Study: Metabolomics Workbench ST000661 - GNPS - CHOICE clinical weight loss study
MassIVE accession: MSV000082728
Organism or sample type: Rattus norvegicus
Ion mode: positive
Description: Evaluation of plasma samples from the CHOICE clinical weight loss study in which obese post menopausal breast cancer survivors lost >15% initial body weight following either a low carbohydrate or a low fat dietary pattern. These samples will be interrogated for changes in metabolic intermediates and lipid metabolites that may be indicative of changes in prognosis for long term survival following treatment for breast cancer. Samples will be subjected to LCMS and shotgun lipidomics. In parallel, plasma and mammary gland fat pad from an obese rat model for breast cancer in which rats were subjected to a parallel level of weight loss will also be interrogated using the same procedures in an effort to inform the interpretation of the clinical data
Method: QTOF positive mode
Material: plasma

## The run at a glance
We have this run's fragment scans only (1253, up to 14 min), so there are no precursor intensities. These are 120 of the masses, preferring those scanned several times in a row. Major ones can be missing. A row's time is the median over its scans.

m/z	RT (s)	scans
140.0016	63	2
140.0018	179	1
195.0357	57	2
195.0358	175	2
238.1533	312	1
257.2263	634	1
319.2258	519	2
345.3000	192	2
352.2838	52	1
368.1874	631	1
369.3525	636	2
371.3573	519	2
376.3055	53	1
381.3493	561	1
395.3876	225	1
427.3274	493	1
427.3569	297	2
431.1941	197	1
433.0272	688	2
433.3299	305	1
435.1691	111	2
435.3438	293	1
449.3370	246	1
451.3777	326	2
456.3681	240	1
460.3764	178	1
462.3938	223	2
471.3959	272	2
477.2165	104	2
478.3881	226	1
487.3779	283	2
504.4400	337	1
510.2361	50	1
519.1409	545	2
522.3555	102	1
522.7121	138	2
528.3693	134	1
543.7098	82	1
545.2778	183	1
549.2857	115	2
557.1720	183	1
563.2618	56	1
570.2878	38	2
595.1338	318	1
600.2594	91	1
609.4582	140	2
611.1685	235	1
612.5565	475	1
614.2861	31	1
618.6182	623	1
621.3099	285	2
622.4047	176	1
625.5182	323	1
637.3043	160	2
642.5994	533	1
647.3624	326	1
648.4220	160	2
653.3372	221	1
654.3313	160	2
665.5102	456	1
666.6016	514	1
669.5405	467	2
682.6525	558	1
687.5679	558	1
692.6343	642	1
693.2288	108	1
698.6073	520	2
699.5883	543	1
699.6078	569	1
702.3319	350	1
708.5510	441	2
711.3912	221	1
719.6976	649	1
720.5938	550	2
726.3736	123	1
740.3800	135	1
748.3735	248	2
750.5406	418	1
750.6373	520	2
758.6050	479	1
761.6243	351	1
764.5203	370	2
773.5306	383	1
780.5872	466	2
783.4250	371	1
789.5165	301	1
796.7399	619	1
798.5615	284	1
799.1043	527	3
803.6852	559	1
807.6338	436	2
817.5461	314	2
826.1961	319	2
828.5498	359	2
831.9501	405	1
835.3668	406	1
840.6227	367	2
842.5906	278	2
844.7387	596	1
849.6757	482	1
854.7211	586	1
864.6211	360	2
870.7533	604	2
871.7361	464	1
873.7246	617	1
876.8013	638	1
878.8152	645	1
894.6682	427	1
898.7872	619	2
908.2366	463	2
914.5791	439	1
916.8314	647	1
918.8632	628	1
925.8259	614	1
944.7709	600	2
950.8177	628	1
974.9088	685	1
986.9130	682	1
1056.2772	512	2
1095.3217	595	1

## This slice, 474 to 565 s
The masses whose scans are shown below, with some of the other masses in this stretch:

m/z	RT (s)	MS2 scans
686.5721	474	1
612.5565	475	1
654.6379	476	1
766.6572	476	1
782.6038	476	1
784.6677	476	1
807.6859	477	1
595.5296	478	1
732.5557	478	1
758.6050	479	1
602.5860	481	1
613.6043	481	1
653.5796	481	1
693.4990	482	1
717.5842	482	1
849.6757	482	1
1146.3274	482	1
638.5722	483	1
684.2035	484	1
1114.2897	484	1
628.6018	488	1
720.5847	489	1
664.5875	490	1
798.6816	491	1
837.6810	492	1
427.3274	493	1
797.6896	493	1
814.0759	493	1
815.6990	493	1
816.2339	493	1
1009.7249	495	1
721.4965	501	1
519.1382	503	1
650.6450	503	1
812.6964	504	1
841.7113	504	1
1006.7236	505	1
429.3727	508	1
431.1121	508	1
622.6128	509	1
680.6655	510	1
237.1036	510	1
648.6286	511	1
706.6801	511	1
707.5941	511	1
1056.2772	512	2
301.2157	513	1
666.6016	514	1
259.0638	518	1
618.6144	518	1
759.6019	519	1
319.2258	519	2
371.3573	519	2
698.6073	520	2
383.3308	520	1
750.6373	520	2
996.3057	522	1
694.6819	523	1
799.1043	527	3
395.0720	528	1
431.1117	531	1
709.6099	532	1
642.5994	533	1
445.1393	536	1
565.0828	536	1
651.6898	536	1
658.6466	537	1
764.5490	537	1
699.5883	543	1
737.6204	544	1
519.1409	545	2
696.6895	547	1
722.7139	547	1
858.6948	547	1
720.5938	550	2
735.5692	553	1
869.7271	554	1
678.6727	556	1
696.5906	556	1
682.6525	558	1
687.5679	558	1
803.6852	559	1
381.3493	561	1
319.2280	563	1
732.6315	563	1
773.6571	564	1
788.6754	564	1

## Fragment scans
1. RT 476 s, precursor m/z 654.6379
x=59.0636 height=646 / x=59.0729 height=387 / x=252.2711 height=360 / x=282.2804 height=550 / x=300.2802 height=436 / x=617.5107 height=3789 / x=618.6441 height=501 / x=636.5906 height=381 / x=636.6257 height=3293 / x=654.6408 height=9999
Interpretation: The ion is C41H84NO4+. A better scan would help confirm this.

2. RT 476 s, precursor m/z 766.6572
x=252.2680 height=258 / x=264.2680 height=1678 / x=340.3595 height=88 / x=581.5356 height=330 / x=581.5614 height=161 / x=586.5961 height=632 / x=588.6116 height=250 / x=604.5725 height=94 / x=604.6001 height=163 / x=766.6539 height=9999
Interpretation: The ion is C46H88NO7+. (p = 1.00)

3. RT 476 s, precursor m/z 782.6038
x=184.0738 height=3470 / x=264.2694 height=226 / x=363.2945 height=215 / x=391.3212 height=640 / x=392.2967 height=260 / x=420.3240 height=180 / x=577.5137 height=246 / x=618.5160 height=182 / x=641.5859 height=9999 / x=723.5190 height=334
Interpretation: Mass differences fit C2H8NO4P to 641.5859. Best ion formula, uncertain: C45H85NO7P+. (p = 0.83) Likely class: Glycerophospholipids. A better scan would help confirm this.

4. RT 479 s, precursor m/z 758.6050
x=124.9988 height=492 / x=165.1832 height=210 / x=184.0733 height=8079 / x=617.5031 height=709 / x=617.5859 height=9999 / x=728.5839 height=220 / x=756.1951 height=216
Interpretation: Peaks explained: 617.5859 C41H77O3+, 184.0733 C5H15NO4P+. The ion is C43H85NO7P+. (p = 0.99)

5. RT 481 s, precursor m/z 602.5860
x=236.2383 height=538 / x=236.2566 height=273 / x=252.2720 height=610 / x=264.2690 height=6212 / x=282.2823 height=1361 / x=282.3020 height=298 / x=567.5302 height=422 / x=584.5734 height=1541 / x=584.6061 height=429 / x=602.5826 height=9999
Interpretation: Fragments are those of a ceramide. Mass fits Cer 18:1;O2/22:1, C40H77NO3, as [M+H-H2O]+.

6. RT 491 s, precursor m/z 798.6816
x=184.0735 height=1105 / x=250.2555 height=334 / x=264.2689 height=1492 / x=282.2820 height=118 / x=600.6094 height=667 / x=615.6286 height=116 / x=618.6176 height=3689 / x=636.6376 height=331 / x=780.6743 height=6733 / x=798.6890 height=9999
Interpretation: Level 3: C47H91NO8 | [M+H]+ | HexCer 18:1;O2/23:0 or isomer. Double-bond positions are not determined.

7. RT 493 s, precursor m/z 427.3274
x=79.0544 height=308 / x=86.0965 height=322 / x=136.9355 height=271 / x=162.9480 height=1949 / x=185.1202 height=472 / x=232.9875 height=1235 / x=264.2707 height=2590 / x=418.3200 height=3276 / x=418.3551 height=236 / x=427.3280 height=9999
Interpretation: Small ions: 86.0965 C5H12N+, 79.0544 C6H7+. No confident formula. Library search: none.

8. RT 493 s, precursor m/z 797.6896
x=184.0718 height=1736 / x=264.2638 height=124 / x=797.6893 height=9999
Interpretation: Best ion formula, uncertain: C47H94N2O5P+. A better scan would help confirm this.

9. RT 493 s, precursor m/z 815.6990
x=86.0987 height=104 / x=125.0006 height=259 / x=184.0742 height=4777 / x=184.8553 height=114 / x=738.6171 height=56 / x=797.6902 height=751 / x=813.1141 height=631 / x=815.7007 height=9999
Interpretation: Assigned ions: 797.6902 C47H94N2O5P+, 184.0742 C5H15NO4P+, 125.0006 C2H6O4P+. Fragments are those of a sphingomyelin. Mass fits SM 42:1;O2, C47H95N2O6P, as [M+H]+. Only the total of carbons and double bonds is known.

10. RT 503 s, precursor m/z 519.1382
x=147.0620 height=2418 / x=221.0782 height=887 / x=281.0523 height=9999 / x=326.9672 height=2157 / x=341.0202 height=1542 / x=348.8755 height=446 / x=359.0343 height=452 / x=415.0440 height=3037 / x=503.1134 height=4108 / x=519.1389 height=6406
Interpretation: Likely siloxane background ion. (p = 0.95)

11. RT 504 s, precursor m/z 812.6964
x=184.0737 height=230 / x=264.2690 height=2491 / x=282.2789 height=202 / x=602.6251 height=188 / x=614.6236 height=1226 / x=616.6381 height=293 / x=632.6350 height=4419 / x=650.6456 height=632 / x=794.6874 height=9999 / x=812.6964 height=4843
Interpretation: The ion is C48H94NO8+. (p = 1.00)

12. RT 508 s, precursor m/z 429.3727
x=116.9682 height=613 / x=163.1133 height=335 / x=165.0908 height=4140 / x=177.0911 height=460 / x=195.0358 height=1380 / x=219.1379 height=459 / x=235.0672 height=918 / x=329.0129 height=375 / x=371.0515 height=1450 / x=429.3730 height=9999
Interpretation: The ion is C29H49O2+. A better scan would help confirm this. (p = 0.94)

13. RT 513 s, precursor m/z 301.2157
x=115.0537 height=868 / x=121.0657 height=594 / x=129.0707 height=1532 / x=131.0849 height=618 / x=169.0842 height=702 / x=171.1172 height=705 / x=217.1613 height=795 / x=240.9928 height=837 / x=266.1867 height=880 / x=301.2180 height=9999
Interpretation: Best ion formula, uncertain: C20H29O2+. (p = 0.84)

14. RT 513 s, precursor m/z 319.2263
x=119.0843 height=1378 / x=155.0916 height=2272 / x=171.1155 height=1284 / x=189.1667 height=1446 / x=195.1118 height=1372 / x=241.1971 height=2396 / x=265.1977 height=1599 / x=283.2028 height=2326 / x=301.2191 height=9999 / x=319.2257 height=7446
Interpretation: The ion is C20H31O3+.

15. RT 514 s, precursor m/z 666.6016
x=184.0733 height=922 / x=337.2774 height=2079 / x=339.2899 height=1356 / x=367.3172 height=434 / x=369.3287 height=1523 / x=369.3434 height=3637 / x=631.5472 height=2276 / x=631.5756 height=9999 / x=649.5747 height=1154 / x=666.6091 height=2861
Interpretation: Mass differences fit NH3 to 649.5747. The ion is C41H80NO5+. A better scan would help confirm this.

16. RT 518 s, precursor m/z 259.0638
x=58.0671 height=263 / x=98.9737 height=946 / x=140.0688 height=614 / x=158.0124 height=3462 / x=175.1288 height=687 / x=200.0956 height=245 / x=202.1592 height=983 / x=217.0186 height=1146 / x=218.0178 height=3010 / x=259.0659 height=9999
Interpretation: Reads as iron adduct ion (FeC13H17NO+). (p = 0.67)

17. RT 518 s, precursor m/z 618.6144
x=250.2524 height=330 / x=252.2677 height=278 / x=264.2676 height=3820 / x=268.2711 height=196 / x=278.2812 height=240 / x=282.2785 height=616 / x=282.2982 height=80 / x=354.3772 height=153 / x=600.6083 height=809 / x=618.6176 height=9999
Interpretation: A weak lead: Cer 41:1;O2, C41H81NO3, [M+H-H2O]+. A better scan would help confirm this. (p = 0.57)

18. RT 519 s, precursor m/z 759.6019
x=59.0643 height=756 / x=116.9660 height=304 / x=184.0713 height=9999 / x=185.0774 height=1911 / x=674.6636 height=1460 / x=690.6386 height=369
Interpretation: Best ion formula, uncertain: C42H84N2O7P+. A better scan would help confirm this.

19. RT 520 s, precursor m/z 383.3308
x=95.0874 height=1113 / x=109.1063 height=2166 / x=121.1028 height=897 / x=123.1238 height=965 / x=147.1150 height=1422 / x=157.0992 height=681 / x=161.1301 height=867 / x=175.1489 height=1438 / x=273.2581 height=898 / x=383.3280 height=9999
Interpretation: Best ion formula, uncertain: C27H43O+.

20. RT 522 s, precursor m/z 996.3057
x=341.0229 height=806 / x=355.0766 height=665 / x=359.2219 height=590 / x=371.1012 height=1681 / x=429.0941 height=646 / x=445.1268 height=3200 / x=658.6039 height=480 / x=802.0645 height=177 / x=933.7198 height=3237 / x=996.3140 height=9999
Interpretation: Likely siloxane background ion. A better scan would help confirm this. (p = 0.93)

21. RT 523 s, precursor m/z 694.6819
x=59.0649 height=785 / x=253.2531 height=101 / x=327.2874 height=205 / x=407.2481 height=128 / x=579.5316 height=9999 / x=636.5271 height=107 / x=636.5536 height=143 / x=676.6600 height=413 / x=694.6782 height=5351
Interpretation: Likely inorganic or metal-containing ion. (p = 0.80)

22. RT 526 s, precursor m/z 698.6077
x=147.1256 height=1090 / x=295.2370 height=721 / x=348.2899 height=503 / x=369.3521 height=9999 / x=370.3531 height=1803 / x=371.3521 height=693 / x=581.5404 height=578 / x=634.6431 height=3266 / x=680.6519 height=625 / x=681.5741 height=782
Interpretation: Ion C45H80NO4+, likely [M+NH4]+ of C45H76O4; structure open. (p = 0.80)

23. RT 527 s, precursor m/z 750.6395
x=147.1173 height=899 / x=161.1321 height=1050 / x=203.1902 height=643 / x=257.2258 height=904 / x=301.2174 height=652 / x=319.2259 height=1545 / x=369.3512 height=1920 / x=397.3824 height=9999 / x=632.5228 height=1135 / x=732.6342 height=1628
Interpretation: Small ions: 161.1321 C12H17+, 147.1173 C11H15+. No confident formula. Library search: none.

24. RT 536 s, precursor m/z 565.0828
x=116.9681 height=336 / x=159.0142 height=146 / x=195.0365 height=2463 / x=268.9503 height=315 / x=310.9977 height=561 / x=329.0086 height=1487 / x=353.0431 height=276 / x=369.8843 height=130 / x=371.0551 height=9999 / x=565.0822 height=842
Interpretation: Candidate ion formulas, none certain: C16H27N2O16P2+, score 0.49. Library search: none.

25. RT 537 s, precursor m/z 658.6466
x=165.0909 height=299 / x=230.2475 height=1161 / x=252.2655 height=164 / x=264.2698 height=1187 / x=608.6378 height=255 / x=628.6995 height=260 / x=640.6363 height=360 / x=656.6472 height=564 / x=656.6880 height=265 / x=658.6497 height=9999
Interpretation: Peaks explained: 264.2698 C18H34N+, 230.2475 C14H32NO+, 165.0909 C10H13O2+. The fragments point to ceramide: Cer 18:1;O2/26:1, C44H85NO3, [M+H-H2O]+. Double-bond positions are not determined.

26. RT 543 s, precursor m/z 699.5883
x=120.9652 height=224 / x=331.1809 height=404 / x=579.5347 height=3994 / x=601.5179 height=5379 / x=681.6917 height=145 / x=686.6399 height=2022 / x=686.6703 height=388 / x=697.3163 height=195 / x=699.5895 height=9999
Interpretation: Likely inorganic or metal-containing ion. A better scan would help confirm this. (p = 0.77)

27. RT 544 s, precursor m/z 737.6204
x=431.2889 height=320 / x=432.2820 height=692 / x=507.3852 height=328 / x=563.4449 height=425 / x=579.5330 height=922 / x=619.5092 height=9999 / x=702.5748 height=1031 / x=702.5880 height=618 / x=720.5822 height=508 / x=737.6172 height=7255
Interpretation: Best ion formula, uncertain: C47H81N2O4+. This ion alone may not settle the call. (p = 0.80)

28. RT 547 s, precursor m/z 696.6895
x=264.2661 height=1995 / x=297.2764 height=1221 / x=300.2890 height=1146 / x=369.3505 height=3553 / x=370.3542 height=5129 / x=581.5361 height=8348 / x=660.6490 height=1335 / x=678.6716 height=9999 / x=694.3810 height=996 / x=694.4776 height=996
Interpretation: Best ion formula, uncertain: C44H90NO4+. A better scan would help confirm this.

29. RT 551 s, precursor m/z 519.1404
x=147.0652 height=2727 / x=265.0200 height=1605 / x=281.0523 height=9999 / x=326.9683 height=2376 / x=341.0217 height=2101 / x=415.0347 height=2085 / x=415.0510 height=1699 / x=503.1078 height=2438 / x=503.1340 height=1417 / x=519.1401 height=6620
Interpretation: Likely siloxane background ion. (p = 0.95)

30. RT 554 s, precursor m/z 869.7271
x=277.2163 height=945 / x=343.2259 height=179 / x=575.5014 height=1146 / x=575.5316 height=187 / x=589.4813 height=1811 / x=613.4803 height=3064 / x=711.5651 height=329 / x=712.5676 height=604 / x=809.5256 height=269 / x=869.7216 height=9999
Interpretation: Fragment formulas: 613.4803 C39H65O5+, 589.4813 C37H65O5+, 575.5014 C37H67O4+, 277.2163 C18H29O2+. Best ion formula, uncertain: C55H97O7+.

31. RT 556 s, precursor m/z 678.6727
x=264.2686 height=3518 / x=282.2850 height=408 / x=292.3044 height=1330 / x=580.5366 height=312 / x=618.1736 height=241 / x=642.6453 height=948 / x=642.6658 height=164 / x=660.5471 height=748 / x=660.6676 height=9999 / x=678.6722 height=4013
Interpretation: A weak lead: Cer 44:1;O2, C44H87NO3, [M+H]+. (p = 0.66)

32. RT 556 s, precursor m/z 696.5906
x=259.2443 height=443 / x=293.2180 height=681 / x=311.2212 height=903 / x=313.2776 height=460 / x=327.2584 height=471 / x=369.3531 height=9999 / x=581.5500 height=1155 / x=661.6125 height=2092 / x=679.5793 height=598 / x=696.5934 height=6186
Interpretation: Ion C45H78NO4+, likely [M+NH4]+ of C45H74O4; structure open. A better scan would help confirm this. (p = 0.89)

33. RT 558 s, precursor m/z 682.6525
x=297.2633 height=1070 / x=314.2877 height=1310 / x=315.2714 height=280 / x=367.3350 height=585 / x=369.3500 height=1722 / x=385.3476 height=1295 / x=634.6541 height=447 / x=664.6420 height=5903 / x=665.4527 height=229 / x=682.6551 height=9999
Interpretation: Mass differences fit H2O to 664.6420. Candidate ion formulas, none certain: C46H84NO2+, score 0.70; C43H88NO2S+, score 0.30. Top candidate: [M+H]+ of C46H83NO2. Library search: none.

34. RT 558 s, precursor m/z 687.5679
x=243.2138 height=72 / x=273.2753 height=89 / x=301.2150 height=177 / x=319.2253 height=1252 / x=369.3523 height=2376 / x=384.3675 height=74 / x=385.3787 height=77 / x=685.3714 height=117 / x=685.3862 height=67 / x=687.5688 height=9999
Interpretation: Probably CE 18:2;O, C45H76O3, as [M+Na]+. This ion alone may not settle the call. (p = 0.77)

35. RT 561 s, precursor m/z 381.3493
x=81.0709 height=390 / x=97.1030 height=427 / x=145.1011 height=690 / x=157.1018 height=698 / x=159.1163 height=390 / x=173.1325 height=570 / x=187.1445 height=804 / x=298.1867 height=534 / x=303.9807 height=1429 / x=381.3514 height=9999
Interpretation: Small ions: 173.1325 C13H17+, 159.1163 C12H15+, 157.1018 C12H13+, 145.1011 C11H13+. No confident formula. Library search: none.

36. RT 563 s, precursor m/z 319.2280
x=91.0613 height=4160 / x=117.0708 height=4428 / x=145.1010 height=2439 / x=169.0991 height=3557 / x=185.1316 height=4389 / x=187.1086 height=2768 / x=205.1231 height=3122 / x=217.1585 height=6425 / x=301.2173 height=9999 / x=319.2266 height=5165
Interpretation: Mass differences fit H2O to 301.2173. Best ion formula, uncertain: C20H31O3+.

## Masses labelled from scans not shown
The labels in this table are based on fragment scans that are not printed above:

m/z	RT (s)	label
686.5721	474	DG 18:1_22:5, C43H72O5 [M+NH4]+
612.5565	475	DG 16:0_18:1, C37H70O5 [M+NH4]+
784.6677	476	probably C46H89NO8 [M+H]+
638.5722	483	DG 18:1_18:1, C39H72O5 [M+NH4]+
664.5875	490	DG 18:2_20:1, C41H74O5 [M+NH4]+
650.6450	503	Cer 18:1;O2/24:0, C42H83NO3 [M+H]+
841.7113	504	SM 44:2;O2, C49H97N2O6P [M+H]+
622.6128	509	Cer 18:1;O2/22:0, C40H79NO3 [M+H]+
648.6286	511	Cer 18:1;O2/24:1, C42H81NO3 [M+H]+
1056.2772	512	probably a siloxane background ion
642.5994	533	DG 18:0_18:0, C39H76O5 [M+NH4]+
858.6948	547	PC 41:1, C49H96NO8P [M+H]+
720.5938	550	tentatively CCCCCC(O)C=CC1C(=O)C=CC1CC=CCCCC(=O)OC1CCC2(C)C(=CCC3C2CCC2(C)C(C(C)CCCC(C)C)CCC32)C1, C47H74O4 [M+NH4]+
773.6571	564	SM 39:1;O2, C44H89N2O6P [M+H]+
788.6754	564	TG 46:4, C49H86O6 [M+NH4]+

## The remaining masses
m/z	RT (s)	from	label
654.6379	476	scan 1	probably C41H84NO4+
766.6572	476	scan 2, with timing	probably [M+H-H2O]+ of the molecule that gives 784.6677 (C46H89NO8)
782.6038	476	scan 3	tentatively C45H85NO7P+
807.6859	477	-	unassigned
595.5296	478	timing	probably [M+H]+ of the molecule that gives 612.5565 (DG 16:0_18:1)
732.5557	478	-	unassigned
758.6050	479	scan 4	C43H85NO7P+
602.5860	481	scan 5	Cer 18:1;O2/22:1, C40H77NO3 [M+H-H2O]+
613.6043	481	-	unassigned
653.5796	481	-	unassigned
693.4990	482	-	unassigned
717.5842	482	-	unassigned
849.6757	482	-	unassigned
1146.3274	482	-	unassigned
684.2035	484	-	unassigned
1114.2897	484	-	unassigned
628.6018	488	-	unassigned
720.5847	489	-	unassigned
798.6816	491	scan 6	tentatively HexCer 18:1;O2/23:0 or an isomer, C47H91NO8 [M+H]+
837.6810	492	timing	probably [M+Na]+ of the molecule that gives 815.6990 (SM 42:1;O2)
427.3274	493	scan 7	unassigned
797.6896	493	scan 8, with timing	probably [M+H-H2O]+ of the molecule that gives 815.6990 (SM 42:1;O2)
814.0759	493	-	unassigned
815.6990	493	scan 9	SM 42:1;O2, C47H95N2O6P [M+H]+
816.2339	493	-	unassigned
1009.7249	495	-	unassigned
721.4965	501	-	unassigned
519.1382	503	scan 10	probably a siloxane background ion
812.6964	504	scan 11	C48H94NO8+
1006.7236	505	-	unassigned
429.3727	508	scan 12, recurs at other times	probably C29H49O2+ (perhaps background, or a peak's tail)
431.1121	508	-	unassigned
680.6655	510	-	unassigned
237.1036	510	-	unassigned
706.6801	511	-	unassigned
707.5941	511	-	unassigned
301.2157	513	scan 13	tentatively C20H29O2+
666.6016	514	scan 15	probably C41H80NO5+
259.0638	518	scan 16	probably an iron adduct ion
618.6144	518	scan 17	tentatively Cer 41:1;O2, C41H81NO3 [M+H-H2O]+
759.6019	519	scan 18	tentatively C42H84N2O7P+
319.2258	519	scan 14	probably C20H31O3+
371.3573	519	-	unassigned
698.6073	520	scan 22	probably C45H76O4 [M+NH4]+
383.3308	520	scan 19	tentatively C27H43O+
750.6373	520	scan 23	unassigned
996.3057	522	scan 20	probably a siloxane background ion
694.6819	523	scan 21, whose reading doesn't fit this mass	unassigned
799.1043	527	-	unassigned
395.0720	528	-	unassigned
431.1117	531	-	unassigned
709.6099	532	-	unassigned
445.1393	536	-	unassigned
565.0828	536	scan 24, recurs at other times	unassigned (perhaps background, or a peak's tail)
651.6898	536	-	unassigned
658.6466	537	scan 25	Cer 18:1;O2/26:1, C44H85NO3 [M+H-H2O]+
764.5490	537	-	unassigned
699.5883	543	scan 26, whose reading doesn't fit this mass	unassigned
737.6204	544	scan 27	tentatively C47H81N2O4+
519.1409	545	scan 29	probably a siloxane background ion
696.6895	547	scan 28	tentatively C44H90NO4+
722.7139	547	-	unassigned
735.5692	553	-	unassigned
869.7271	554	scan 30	tentatively C55H97O7+
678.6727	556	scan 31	tentatively Cer 44:1;O2, C44H87NO3 [M+H]+
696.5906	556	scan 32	probably C45H74O4 [M+NH4]+
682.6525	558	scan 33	unassigned
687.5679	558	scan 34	likely CE 18:2;O, C45H76O3 [M+Na]+
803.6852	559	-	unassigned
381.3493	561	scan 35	unassigned
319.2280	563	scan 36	tentatively C20H31O3+
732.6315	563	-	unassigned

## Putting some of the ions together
- At 475 s, 2 masses probably come from one molecule, DG 16:0_18:1 (C37H70O5): 612.5565 [M+NH4]+ and 595.5296 [M+H]+.
- At 476 s, 2 masses probably come from one molecule, C46H89NO8: 784.6677 [M+H]+ and 766.6572 [M+H-H2O]+.
- At 493 s, 3 masses probably come from one molecule, SM 42:1;O2 (C47H95N2O6P): 815.6990 [M+H]+, 837.6810 [M+Na]+ and 797.6896 [M+H-H2O]+.